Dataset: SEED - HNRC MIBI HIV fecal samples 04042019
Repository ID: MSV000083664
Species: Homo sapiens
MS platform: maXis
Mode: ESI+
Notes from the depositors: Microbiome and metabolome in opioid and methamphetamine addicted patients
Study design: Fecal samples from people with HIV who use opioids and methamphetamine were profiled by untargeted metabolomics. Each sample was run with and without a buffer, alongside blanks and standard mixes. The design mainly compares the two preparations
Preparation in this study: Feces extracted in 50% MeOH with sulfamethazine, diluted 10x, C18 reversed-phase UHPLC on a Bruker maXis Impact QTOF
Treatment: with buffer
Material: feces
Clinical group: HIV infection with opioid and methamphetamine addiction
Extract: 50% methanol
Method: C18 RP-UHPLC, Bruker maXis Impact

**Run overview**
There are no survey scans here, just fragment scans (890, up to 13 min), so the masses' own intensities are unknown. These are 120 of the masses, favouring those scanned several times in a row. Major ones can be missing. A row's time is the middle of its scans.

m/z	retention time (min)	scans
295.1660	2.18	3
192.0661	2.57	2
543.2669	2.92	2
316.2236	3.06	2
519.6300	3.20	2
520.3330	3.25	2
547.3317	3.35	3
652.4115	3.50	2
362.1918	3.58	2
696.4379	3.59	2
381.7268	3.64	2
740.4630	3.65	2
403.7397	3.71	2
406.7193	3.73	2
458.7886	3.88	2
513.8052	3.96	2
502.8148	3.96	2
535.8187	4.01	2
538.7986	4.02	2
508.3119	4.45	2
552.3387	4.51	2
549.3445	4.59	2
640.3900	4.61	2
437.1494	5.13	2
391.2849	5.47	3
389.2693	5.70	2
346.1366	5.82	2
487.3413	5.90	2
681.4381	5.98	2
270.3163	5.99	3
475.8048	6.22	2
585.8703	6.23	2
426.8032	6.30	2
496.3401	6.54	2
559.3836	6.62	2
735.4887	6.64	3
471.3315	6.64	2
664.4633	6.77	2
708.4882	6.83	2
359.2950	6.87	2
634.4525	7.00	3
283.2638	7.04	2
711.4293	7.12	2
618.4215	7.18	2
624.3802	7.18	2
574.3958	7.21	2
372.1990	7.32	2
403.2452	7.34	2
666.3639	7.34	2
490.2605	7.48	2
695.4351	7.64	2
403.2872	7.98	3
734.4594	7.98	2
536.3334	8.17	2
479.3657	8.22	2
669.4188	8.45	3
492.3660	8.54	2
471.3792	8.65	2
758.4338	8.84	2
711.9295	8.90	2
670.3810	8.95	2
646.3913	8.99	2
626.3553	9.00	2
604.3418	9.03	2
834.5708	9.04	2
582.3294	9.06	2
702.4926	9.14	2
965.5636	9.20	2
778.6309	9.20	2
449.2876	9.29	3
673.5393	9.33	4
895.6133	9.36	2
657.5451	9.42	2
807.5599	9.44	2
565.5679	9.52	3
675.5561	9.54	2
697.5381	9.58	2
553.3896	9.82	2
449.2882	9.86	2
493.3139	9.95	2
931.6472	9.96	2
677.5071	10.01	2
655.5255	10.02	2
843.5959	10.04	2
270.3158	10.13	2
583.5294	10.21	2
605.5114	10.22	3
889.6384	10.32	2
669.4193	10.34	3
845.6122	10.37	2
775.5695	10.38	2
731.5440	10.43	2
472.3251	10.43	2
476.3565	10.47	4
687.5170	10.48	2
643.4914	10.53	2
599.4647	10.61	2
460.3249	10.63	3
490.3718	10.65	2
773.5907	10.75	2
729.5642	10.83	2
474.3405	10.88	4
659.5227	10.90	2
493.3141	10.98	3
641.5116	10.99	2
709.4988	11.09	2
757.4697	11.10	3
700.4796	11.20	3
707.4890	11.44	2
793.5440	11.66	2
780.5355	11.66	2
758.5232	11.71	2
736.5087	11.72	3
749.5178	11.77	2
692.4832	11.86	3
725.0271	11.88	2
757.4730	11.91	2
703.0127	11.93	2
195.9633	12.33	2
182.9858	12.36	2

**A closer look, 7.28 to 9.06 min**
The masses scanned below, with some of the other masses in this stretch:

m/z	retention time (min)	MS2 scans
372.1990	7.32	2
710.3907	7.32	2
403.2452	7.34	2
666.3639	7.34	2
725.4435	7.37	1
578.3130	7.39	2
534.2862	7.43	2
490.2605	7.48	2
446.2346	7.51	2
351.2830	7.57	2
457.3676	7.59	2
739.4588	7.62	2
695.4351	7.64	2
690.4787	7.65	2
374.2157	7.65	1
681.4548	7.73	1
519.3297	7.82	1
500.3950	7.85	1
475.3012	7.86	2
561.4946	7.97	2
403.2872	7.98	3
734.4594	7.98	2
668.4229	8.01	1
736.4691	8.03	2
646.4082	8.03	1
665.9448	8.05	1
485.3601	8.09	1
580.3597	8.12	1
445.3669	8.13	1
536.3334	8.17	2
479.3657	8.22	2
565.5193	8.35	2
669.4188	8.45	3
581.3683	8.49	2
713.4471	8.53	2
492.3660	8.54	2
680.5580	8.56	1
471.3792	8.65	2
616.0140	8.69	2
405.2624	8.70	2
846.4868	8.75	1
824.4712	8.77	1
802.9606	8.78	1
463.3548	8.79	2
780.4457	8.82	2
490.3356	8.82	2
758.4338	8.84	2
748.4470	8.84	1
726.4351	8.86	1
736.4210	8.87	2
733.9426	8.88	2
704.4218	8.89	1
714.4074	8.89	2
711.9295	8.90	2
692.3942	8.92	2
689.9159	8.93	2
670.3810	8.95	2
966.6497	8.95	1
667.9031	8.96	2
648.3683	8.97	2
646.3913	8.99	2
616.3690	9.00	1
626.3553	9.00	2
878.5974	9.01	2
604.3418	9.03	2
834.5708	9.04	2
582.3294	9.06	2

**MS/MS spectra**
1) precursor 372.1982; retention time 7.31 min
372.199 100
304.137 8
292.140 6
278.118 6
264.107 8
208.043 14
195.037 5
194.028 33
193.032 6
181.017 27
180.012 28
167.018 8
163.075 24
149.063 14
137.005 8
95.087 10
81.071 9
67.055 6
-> Ion formula probably C22H30NO2S+. (p = 0.54).
Peak formulas, by exact mass:
  m/z 67.055 C5H7+
  m/z 81.071 C6H9+
  m/z 95.087 C7H11+
  m/z 149.063 C6H13O2S+
  m/z 163.075 C10H11O2+
  m/z 167.018 C8H7O2S+
  m/z 180.012 C8H6NO2S+
  m/z 193.032 C10H9O2S+
  m/z 194.028 C9H8NO2S+
  m/z 208.043 C10H10NO2S+
  m/z 264.107 C14H18NO2S+
  m/z 304.137 C17H22NO2S+
  m/z 372.199 C22H30NO2S+ (precursor)
Possible structures for C22H29NO2S [M+H]+ (probability):
  CC1=CCCC2C1(C)CCC(C)C2(C)Cc1cc(O)cc2nc(S)oc12 (in silico) 0.12
  something else 0.88

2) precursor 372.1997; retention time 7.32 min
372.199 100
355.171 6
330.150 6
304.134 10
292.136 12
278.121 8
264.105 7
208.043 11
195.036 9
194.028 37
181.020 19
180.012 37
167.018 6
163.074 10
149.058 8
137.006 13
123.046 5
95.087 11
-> Ion formula probably C22H30NO2S+. (p = 0.54).
Peak formulas, by exact mass:
  m/z 95.087 C7H11+
  m/z 137.006 C7H5OS+
  m/z 180.012 C8H6NO2S+
  m/z 181.020 C8H7NO2S+•
  m/z 194.028 C9H8NO2S+
  m/z 195.036 C9H9NO2S+•
  m/z 208.043 C10H10NO2S+
  m/z 264.105 C14H18NO2S+
  m/z 278.121 C15H20NO2S+
  m/z 372.199 C22H30NO2S+ (precursor)
Possible structures for C22H29NO2S [M+H]+ (probability):
  CC1=CCCC2C1(C)CCC(C)C2(C)Cc1cc(O)cc2nc(S)oc12 (in silico) 0.12
  something else 0.88

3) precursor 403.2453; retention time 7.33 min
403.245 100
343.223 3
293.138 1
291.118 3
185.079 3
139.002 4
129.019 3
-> Ion C22H36NaO5+, likely [M+Na]+ of C22H36O5; structure open. A better scan would help confirm this. (p = 0.74).
Peak formulas, by exact mass:
  m/z 129.019 C5H5O4+
  m/z 185.079 C7H14NaO4+
  m/z 403.245 C22H36NaO5+ (precursor)

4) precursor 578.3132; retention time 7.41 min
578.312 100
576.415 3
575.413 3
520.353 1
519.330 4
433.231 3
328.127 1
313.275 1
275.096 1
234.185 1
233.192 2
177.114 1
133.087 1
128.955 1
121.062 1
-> Ion formula probably C29H49NNaO7S+. This ion alone may not settle the call.

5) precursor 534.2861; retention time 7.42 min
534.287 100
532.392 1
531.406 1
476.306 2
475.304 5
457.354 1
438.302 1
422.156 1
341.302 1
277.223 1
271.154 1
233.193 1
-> Ion formula probably C27H45NNaO6S+. A better scan would help confirm this.

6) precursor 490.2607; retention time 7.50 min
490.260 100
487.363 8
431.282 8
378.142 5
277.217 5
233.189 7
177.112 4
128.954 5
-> Ion formula probably C25H41NNaO5S+. This ion alone may not settle the call.

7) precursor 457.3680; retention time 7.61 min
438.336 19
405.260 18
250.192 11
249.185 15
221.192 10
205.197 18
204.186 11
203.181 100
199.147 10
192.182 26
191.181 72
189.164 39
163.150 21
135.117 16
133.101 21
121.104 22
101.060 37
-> Tentatively Oleanolic acid, CC1(C)CCC2(C(=O)O)CCC3(C)C(=CCC4C5(C)CCC(O)C(C)(C)C5CCC43C)C2C1 or a related isomer (C30H48O3, [M+H]+). (p = 0.65).
Peak formulas, by exact mass:
  m/z 101.060 C5H9O2+
  m/z 133.101 C10H13+
  m/z 135.117 C10H15+
  m/z 189.164 C14H21+
  m/z 203.181 C15H23+
  m/z 205.197 C15H25+
  m/z 221.192 C15H25O+
  m/z 249.185 C16H25O2+
Possible structures for C30H48O3 [M+H]+ (probability):
  Oleanolic acid, CC1(C)CCC2(C(=O)O)CCC3(C)C(=CCC4C5(C)CCC(O)C(C)(C)C5CCC43C)C2C1 0.20
  Ursolic acid, CC1CCC2(C(=O)O)CCC3(C)C(=CCC4C5(C)CCC(O)C(C)(C)C5CCC43C)C2C1C 0.12
  Katonic acid, CC1(C(=O)O)CCC2(C)CCC3(C)C(=CCC4C5(C)CCC(O)C(C)(C)C5CCC43C)C2C1 0.07
  Ursolic acid (Malol), CC1CC(C(=O)O)C2CCC3(C)C(=CCC4C5(C)CCC(O)C(C)(C)C5CCC43C)C2C1C 0.05
  Oleanolic Acid (Caryophyllin), CC1(C)CC(C(=O)O)C2CCC3(C)C(=CCC4C5(C)CCC(O)C(C)(C)C5CCC43C)C2C1 0.05
  something else 0.51

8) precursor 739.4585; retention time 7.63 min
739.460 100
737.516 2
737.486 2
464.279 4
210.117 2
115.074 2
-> Ion formula probably C38H68NaO12+. This ion alone may not settle the call.

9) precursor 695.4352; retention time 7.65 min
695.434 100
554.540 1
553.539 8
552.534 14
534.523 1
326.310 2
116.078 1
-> Ion formula C36H64NaO11+; adduct and structure open. This ion alone may not settle the call.

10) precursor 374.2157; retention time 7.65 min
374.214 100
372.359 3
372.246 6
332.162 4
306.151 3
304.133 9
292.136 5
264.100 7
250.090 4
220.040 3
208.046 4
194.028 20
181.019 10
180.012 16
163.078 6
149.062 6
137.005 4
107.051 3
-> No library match. Tentative formulas, best first: C22H32NO2S+ 0.17.

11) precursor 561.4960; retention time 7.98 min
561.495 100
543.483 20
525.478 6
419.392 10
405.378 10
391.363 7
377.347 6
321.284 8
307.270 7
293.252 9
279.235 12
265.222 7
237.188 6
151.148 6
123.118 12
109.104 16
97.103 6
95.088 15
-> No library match. Formula: undetermined. Small ions: 151.148 C11H19+.

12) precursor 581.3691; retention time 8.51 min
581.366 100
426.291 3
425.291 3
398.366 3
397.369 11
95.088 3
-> Ion formula probably C30H54NaO9+. This ion alone may not settle the call. (p = 0.57).
Peak formulas, by exact mass:
  m/z 397.369 C25H49O3+
  m/z 581.366 C30H54NaO9+ (precursor)

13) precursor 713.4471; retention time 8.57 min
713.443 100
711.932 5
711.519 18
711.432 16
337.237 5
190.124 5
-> Ion formula probably C36H66NaO12+. This ion alone may not settle the call.

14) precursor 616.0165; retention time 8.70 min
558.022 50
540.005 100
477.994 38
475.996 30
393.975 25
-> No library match. Tentative formulas, best first: C16H20NNaO21P+ 0.10.

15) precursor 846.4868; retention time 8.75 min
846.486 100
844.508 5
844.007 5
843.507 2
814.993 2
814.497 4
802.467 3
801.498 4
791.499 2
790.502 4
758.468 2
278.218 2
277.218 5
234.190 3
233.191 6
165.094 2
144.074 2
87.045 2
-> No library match. Formula: undetermined. Small ions: 87.045 C4H7O2+.

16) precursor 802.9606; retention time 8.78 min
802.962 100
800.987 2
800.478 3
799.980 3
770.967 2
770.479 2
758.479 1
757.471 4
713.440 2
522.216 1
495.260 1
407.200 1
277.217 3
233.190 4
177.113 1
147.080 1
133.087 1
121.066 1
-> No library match. Formula: undetermined. Small ions: 121.066 C8H9O+.

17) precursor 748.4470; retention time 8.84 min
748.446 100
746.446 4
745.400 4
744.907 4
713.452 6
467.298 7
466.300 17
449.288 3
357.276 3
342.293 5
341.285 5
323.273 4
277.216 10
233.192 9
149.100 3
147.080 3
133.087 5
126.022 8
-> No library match. Formula: undetermined. Small ions: 133.087 C6H13O3+.

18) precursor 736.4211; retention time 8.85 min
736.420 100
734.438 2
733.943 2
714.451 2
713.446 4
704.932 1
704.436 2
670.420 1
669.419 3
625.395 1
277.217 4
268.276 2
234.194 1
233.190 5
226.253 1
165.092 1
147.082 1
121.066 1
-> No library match. Formula: undetermined. Small ions: 165.092 C10H13O2+.

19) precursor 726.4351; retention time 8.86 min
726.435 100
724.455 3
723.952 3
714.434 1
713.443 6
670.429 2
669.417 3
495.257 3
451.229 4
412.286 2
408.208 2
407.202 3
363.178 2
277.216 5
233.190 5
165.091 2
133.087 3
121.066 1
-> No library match. Formula: undetermined. Small ions: 133.087 C6H13O3+.

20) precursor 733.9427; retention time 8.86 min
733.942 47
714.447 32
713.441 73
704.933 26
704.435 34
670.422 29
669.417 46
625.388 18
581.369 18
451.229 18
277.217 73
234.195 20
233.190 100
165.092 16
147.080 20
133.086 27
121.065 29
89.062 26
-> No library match. Formula: undetermined. Small ions: 133.086 C6H13O3+, 121.065 C8H9O+.

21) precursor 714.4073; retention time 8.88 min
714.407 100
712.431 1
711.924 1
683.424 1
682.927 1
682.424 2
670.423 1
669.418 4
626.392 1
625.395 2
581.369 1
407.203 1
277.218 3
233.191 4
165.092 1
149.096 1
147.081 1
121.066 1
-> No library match. Formula: undetermined. Small ions: 165.092 C10H13O2+, 121.066 C8H9O+.

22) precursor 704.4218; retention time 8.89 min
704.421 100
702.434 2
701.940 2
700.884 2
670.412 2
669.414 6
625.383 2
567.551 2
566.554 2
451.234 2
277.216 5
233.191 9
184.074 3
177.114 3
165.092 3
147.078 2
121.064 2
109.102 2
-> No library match. Formula: undetermined. Small ions: 165.092 C10H13O2+, 109.102 C8H13+.

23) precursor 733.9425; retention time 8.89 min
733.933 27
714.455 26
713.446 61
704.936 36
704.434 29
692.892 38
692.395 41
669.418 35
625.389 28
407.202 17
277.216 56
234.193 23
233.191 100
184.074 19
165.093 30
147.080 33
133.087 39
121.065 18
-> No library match. Formula: undetermined.

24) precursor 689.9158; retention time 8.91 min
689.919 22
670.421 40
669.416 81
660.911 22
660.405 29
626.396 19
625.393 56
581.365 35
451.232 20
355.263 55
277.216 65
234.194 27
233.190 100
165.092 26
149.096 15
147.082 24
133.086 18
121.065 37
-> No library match. Formula: undetermined. Small ions: 165.092 C10H13O2+, 121.065 C8H9O+.

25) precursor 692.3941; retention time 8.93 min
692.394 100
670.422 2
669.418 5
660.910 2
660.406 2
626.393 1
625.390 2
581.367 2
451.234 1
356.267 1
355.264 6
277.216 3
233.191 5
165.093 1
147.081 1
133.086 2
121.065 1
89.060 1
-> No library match. Formula: undetermined. Small ions: 121.065 C8H9O+, 89.060 C4H9O2+.

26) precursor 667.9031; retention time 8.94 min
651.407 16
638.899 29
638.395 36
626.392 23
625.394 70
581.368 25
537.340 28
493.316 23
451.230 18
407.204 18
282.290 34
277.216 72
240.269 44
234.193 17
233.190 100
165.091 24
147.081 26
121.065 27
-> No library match. Formula: undetermined. Small ions: 121.065 C8H9O+.

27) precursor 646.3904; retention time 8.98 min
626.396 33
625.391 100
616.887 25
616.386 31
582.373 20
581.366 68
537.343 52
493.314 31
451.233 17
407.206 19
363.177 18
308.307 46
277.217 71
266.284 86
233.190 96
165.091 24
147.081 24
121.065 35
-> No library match. Formula: undetermined. Neutral losses: CH2O2 + H2O to 582.373. Small ions: 121.065 C8H9O+.

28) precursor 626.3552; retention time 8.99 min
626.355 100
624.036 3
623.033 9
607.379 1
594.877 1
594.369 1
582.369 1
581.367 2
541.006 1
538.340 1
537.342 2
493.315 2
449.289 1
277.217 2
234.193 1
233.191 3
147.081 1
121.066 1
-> Ion formula probably C32H52NO11+. A better scan would help confirm this.

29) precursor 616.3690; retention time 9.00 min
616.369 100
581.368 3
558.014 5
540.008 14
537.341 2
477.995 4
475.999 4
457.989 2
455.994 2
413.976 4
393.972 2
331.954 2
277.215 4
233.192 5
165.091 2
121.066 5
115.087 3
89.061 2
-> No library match. Formula: undetermined. Small ions: 121.066 C8H9O+, 115.087 C5H11N2O+.

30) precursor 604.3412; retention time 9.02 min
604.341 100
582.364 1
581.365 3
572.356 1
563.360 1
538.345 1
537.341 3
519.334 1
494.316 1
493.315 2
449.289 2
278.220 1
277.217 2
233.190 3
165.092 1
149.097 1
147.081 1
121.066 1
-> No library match. Formula: undetermined. Small ions: 149.097 C10H13O+, 121.066 C8H9O+.

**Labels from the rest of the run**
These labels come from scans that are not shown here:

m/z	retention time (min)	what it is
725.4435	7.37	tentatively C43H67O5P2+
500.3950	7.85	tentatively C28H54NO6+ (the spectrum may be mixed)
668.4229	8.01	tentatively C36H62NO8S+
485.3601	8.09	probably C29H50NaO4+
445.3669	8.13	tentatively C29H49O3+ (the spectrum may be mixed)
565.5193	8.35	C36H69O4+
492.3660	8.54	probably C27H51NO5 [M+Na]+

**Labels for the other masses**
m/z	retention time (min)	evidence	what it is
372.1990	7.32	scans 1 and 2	tentatively C22H30NO2S+
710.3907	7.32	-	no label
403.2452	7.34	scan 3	probably C22H36O5 [M+Na]+
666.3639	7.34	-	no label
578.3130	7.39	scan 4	tentatively C29H49NNaO7S+
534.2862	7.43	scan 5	tentatively C27H45NNaO6S+
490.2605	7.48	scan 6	tentatively C25H41NNaO5S+
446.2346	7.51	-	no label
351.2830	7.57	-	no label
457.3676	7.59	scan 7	tentatively Oleanolic acid or an isomer, C30H48O3 [M+H]+
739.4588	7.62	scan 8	tentatively C38H68NaO12+
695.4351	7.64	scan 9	probably C36H64NaO11+
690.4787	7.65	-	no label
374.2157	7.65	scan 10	no label
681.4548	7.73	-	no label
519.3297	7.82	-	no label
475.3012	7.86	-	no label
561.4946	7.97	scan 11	no label
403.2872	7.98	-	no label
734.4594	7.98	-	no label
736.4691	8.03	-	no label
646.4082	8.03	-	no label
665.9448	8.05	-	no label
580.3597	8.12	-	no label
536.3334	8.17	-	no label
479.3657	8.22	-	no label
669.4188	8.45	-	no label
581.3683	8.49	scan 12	tentatively C30H54NaO9+
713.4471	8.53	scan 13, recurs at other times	tentatively C36H66NaO12+ (perhaps background, or a peak's tail)
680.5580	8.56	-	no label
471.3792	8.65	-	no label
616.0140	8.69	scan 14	no label
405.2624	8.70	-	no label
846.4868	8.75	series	probably an ethoxylated polymer, one of a series with steps of C2H4O
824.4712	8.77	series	probably an ethoxylated polymer, one of a series with steps of C2H4O
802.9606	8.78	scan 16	no label
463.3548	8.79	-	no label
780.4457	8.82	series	probably an ethoxylated polymer, one of a series with steps of C2H4O
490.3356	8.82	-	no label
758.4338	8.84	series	probably an ethoxylated polymer, one of a series with steps of C2H4O
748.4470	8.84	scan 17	no label
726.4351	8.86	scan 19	no label
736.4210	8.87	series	probably an ethoxylated polymer, one of a series with steps of C2H4O
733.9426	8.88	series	probably an ethoxylated polymer, one of a series with steps of C2H4O
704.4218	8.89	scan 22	no label
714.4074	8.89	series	probably an ethoxylated polymer, one of a series with steps of C2H4O
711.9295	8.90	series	probably an ethoxylated polymer, one of a series with steps of C2H4O
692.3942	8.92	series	probably an ethoxylated polymer, one of a series with steps of C2H4O
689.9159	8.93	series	probably an ethoxylated polymer, one of a series with steps of C2H4O
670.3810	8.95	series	probably an ethoxylated polymer, one of a series with steps of C2H4O
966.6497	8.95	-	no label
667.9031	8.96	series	probably an ethoxylated polymer, one of a series with steps of C2H4O
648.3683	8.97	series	probably an ethoxylated polymer, one of a series with steps of C2H4O
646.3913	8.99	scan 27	no label
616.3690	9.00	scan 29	no label
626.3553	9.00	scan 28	tentatively C32H52NO11+, in a PEG-type series, so probably a contaminant
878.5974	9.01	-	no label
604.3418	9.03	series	probably an ethoxylated polymer, one of a series with steps of C2H4O
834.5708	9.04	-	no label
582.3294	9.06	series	probably an ethoxylated polymer, one of a series with steps of C2H4O